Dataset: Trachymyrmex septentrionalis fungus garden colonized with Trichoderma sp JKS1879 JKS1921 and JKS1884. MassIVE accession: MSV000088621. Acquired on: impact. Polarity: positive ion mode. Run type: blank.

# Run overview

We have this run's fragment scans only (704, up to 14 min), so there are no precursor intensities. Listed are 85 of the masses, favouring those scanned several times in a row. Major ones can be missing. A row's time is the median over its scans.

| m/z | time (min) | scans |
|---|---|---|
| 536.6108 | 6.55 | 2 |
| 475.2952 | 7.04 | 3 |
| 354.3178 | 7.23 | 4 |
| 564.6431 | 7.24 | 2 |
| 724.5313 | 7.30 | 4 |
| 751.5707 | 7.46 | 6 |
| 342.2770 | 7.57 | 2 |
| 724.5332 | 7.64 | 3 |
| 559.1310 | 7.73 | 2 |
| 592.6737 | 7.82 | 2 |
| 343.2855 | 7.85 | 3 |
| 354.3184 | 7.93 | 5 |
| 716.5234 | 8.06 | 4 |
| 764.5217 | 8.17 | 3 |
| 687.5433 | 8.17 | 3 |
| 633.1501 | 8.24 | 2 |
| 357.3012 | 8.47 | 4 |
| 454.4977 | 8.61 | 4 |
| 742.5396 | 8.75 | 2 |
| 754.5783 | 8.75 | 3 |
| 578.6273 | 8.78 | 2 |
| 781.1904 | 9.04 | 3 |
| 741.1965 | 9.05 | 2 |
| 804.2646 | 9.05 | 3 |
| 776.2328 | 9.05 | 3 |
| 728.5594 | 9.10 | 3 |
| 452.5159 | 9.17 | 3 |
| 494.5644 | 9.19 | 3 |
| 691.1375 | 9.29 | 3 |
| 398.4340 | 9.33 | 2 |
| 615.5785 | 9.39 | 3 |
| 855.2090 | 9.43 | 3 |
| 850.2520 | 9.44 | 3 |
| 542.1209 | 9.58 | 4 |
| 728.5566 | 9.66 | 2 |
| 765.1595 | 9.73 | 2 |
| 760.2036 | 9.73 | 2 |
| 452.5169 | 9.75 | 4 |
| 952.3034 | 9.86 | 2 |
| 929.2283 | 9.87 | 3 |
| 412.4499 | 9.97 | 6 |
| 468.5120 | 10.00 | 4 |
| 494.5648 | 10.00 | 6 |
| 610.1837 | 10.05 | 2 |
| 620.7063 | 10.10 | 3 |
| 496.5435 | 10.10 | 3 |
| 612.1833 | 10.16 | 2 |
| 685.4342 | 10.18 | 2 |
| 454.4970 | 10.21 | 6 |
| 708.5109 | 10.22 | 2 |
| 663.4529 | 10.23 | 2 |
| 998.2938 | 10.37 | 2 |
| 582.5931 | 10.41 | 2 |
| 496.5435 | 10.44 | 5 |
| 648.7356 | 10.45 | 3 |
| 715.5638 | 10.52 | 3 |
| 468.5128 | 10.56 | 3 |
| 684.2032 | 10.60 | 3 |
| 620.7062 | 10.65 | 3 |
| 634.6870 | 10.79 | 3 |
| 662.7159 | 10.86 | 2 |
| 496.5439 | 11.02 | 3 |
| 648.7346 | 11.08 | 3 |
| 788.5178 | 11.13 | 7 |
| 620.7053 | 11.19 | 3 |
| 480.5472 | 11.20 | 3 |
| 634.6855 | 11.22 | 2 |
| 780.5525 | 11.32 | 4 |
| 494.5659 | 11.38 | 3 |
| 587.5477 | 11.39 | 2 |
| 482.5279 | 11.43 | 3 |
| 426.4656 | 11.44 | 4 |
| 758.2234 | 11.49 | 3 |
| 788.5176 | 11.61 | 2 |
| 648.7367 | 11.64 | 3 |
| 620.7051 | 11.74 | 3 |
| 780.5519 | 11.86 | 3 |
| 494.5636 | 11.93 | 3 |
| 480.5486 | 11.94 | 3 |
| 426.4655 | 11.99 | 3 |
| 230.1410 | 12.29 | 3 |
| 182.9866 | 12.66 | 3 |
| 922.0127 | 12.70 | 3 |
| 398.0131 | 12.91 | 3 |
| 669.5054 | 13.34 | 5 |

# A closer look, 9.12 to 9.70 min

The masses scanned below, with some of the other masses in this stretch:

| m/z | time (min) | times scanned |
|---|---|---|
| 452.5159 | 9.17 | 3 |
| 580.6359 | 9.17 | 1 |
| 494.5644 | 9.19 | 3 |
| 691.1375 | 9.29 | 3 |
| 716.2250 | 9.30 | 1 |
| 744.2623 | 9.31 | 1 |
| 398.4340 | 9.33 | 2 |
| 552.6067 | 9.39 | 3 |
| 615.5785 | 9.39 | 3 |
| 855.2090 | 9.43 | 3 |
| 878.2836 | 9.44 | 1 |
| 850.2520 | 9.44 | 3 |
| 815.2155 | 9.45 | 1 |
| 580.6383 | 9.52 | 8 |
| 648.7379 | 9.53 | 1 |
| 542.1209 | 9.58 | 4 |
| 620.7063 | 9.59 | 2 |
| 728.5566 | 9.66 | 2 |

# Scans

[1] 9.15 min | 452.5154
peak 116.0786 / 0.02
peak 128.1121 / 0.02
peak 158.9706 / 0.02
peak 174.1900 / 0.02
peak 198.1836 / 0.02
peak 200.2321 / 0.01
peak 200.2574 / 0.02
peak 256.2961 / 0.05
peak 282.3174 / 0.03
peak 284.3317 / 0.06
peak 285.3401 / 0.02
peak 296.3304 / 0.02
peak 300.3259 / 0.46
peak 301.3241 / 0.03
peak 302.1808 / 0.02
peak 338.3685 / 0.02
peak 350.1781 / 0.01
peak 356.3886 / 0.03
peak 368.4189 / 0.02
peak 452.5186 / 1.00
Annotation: Ion formula probably C31H66N+.

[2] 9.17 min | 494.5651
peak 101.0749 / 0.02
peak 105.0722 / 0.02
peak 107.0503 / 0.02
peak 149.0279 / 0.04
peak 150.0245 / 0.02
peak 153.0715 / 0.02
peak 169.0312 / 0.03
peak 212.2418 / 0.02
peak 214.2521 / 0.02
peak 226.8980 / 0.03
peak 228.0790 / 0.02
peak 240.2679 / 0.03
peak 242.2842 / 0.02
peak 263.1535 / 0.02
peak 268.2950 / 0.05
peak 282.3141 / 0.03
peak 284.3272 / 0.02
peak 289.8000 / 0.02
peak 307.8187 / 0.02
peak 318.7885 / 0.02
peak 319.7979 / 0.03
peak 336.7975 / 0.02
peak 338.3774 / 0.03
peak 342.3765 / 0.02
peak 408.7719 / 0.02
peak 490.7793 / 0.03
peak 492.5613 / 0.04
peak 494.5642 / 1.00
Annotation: Ion formula probably C34H72N+.

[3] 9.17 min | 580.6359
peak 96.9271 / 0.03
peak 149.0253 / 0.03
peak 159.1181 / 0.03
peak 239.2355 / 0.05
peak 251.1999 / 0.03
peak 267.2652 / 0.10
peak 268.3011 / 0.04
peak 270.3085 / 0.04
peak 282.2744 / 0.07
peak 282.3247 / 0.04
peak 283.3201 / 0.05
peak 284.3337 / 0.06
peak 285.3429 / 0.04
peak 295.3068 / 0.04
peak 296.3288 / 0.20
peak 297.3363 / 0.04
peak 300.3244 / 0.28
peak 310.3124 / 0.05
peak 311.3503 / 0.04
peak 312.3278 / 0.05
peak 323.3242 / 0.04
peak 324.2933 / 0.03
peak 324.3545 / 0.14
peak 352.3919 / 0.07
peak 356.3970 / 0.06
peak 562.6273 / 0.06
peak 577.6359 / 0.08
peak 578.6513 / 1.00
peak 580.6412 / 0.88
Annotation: Ion formula probably C39H82NO+. A better scan would help confirm this.

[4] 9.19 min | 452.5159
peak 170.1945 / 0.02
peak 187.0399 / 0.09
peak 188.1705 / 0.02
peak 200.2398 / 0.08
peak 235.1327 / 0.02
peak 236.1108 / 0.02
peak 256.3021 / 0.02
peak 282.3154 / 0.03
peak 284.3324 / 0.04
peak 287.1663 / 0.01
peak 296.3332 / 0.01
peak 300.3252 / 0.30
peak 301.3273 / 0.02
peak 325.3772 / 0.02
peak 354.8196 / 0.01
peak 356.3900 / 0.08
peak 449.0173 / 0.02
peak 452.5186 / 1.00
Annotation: Ion formula probably C31H66N+.

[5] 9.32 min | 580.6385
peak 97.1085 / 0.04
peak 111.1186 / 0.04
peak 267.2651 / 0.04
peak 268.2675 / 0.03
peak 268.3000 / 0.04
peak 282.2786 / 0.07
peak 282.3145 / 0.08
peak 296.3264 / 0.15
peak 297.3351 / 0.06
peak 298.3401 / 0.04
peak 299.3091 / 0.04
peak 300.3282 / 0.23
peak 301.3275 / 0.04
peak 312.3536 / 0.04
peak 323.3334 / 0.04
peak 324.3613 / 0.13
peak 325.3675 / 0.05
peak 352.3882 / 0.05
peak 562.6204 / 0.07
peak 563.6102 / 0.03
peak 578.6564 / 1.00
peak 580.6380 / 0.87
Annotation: Ion formula probably C39H82NO+. A better scan would help confirm this.

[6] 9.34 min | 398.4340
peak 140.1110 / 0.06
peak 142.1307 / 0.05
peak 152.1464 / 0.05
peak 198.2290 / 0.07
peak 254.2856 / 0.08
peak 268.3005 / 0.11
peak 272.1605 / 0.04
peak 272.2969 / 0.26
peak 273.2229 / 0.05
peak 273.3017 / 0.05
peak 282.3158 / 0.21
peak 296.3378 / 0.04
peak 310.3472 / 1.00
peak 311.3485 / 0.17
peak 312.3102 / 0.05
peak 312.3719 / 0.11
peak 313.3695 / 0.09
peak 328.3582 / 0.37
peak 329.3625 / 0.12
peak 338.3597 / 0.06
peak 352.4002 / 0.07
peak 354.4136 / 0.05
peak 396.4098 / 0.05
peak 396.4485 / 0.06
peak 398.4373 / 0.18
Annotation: Ion formula probably C26H56NO+. Estimated probability 0.82.
Possible structures for C26H56NO [M]+ (probability): 1-hydroxyethyl(trioctyl)azanium, CCCCCCCC[N+](CCCCCCCC)(CCCCCCCC)C(C)O (0.04); 2-hydroxyethyl(trioctyl)azanium, CCCCCCCC[N+](CCO)(CCCCCCCC)CCCCCCCC (0.03); decyl-hydroxy-dioctylazanium, CCCCCCCCCC[N+](O)(CCCCCCCC)CCCCCCCC (0.03); something else (0.90)
Assigned peaks: 398.4373 precursor; 354.4136 C24H52N+; 328.3582 C21H46NO+; 310.3472 C21H44N+; 282.3158 C19H40N+; 272.2969 C17H38NO+; 268.3005 C18H38N+; 254.2856 C17H36N+

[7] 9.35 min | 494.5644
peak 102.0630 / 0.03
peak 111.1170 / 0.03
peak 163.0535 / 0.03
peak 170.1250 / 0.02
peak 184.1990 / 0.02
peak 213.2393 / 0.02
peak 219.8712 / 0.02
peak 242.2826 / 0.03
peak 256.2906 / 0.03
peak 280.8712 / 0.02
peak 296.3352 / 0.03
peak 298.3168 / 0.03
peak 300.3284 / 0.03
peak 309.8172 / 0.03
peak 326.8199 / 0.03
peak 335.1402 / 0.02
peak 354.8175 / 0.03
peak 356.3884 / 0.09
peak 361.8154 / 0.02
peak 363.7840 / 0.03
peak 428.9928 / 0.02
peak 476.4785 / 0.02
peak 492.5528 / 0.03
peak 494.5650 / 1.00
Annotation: Ion formula probably C34H72N+. A better scan would help confirm this.

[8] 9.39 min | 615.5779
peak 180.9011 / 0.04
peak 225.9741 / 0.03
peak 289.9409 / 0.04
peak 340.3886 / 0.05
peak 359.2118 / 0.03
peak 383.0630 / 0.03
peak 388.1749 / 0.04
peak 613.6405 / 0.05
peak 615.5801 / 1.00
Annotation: Composition C38H76N2NaO2+; not identified further. Another ion of the same compound would help confirm this.

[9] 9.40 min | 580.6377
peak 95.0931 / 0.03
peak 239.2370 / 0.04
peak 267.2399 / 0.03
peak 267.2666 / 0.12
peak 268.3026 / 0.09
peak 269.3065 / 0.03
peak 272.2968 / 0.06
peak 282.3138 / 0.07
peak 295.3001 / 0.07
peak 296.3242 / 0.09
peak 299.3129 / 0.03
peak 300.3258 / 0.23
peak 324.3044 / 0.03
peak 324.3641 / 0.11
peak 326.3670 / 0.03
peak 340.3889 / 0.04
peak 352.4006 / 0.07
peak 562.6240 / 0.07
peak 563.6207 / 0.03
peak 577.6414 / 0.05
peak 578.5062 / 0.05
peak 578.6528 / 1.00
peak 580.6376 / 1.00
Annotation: Ion formula probably C39H82NO+. A better scan would help confirm this.

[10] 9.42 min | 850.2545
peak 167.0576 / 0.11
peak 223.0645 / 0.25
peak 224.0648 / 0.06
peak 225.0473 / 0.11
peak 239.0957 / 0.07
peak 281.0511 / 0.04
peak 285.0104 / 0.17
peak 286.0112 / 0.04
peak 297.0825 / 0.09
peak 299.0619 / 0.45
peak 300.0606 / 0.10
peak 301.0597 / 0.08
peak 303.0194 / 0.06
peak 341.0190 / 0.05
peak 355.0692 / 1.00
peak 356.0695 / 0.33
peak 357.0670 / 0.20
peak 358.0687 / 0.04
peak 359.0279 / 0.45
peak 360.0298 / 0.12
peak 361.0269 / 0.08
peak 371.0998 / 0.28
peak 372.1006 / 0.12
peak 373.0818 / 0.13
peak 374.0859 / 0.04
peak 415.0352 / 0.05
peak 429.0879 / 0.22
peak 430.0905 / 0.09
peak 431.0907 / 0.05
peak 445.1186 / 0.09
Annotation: Likely siloxane background ion. Estimated probability 0.95.

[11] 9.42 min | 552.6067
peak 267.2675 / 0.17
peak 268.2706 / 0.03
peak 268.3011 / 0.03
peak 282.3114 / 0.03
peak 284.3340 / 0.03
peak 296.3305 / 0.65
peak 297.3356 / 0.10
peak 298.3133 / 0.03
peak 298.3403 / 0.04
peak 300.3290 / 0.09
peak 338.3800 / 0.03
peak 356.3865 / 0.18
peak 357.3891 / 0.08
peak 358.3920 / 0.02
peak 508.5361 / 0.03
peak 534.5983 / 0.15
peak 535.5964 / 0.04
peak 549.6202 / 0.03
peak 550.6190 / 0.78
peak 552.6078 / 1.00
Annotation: Ion formula probably C37H78NO+.

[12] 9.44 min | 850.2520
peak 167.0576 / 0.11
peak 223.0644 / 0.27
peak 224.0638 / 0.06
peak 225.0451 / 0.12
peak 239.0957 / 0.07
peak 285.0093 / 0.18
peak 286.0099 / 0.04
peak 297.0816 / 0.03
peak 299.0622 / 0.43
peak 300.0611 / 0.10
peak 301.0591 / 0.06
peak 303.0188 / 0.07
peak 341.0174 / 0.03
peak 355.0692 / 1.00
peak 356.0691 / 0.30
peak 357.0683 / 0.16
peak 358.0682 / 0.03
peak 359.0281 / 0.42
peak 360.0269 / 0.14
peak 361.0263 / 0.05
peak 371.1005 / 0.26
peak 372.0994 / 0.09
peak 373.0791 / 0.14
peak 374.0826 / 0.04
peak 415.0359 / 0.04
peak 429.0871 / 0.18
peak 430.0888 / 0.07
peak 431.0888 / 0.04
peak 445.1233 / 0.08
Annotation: Likely siloxane background ion. Estimated probability 0.95.

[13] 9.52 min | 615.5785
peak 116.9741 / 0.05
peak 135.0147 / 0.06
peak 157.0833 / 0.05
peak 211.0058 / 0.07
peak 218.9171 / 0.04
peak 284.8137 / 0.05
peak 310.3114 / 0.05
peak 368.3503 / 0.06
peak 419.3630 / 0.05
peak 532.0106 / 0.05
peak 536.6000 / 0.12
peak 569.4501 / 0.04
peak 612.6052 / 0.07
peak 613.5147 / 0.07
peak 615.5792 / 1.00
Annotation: Composition C38H76N2NaO2+; not identified further. Another ion of the same compound would help confirm this.

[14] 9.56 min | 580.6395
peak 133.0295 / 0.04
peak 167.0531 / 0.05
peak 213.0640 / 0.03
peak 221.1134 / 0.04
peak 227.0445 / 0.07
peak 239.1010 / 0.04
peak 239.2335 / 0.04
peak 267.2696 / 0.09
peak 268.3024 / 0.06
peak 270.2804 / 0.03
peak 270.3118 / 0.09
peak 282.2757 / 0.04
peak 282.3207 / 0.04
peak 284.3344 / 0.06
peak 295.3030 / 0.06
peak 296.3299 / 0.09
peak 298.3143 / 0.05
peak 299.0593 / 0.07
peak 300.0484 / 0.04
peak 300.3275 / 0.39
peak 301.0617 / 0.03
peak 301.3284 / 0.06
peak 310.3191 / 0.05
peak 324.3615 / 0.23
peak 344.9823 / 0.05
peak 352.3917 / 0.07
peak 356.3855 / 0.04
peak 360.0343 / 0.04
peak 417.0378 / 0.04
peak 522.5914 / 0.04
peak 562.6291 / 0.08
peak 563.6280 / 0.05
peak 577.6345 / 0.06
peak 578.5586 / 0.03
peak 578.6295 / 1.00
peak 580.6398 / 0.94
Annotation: Ion formula probably C39H82NO+.

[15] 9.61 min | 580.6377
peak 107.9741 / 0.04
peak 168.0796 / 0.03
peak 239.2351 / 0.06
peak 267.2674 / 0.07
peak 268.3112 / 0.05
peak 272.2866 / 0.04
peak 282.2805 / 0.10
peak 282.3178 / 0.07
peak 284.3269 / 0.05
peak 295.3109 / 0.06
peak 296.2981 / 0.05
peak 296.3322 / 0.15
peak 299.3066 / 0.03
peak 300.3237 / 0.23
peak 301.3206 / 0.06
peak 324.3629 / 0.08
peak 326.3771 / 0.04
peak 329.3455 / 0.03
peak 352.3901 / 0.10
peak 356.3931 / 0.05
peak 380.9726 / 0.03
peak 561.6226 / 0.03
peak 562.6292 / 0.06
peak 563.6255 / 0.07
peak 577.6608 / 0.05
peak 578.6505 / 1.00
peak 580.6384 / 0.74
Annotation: Ion formula probably C39H82NO+. A better scan would help confirm this.

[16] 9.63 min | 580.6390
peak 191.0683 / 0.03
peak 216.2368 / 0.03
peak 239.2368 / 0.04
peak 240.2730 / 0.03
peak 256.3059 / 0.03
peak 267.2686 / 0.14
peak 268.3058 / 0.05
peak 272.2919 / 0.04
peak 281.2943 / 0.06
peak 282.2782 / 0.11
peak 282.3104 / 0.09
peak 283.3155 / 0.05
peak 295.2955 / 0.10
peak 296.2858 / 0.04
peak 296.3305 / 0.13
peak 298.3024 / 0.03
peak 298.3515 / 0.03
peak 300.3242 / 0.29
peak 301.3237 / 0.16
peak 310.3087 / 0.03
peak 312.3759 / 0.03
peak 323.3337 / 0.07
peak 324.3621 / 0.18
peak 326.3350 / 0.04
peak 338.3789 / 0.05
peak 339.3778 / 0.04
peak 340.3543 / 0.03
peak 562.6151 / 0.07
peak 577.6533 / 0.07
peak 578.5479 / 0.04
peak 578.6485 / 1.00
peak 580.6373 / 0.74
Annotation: Ion formula probably C39H82NO+. A better scan would help confirm this.

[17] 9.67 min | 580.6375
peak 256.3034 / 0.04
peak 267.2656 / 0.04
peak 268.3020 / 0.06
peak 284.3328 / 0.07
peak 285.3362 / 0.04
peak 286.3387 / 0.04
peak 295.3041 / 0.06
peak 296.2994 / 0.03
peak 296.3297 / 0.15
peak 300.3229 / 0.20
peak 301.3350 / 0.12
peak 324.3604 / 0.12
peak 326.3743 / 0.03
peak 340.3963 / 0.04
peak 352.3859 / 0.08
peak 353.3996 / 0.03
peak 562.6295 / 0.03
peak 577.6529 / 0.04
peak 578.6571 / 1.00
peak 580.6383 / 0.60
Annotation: Ion formula probably C39H82NO+. A better scan would help confirm this.

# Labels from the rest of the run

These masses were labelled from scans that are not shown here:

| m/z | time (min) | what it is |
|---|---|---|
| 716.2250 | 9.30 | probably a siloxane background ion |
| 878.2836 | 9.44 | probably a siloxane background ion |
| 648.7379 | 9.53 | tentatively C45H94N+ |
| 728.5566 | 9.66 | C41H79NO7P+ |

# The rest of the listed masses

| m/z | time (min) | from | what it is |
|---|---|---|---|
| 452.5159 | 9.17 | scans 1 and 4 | tentatively C31H66N+ |
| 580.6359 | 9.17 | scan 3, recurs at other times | tentatively C39H82NO+ (perhaps background, or a peak's tail) |
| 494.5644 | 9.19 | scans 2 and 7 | tentatively C34H72N+ |
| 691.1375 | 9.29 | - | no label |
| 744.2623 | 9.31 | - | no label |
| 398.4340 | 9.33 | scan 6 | tentatively C26H56NO+ |
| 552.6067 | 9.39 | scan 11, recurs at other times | tentatively C37H78NO+ (perhaps background, or a peak's tail) |
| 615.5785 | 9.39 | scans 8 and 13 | probably C38H76N2NaO2+ |
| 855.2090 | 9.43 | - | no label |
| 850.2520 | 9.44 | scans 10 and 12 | probably a siloxane background ion |
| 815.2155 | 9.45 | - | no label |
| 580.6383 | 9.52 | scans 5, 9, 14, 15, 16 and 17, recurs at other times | tentatively C39H82NO+ (perhaps background, or a peak's tail) |
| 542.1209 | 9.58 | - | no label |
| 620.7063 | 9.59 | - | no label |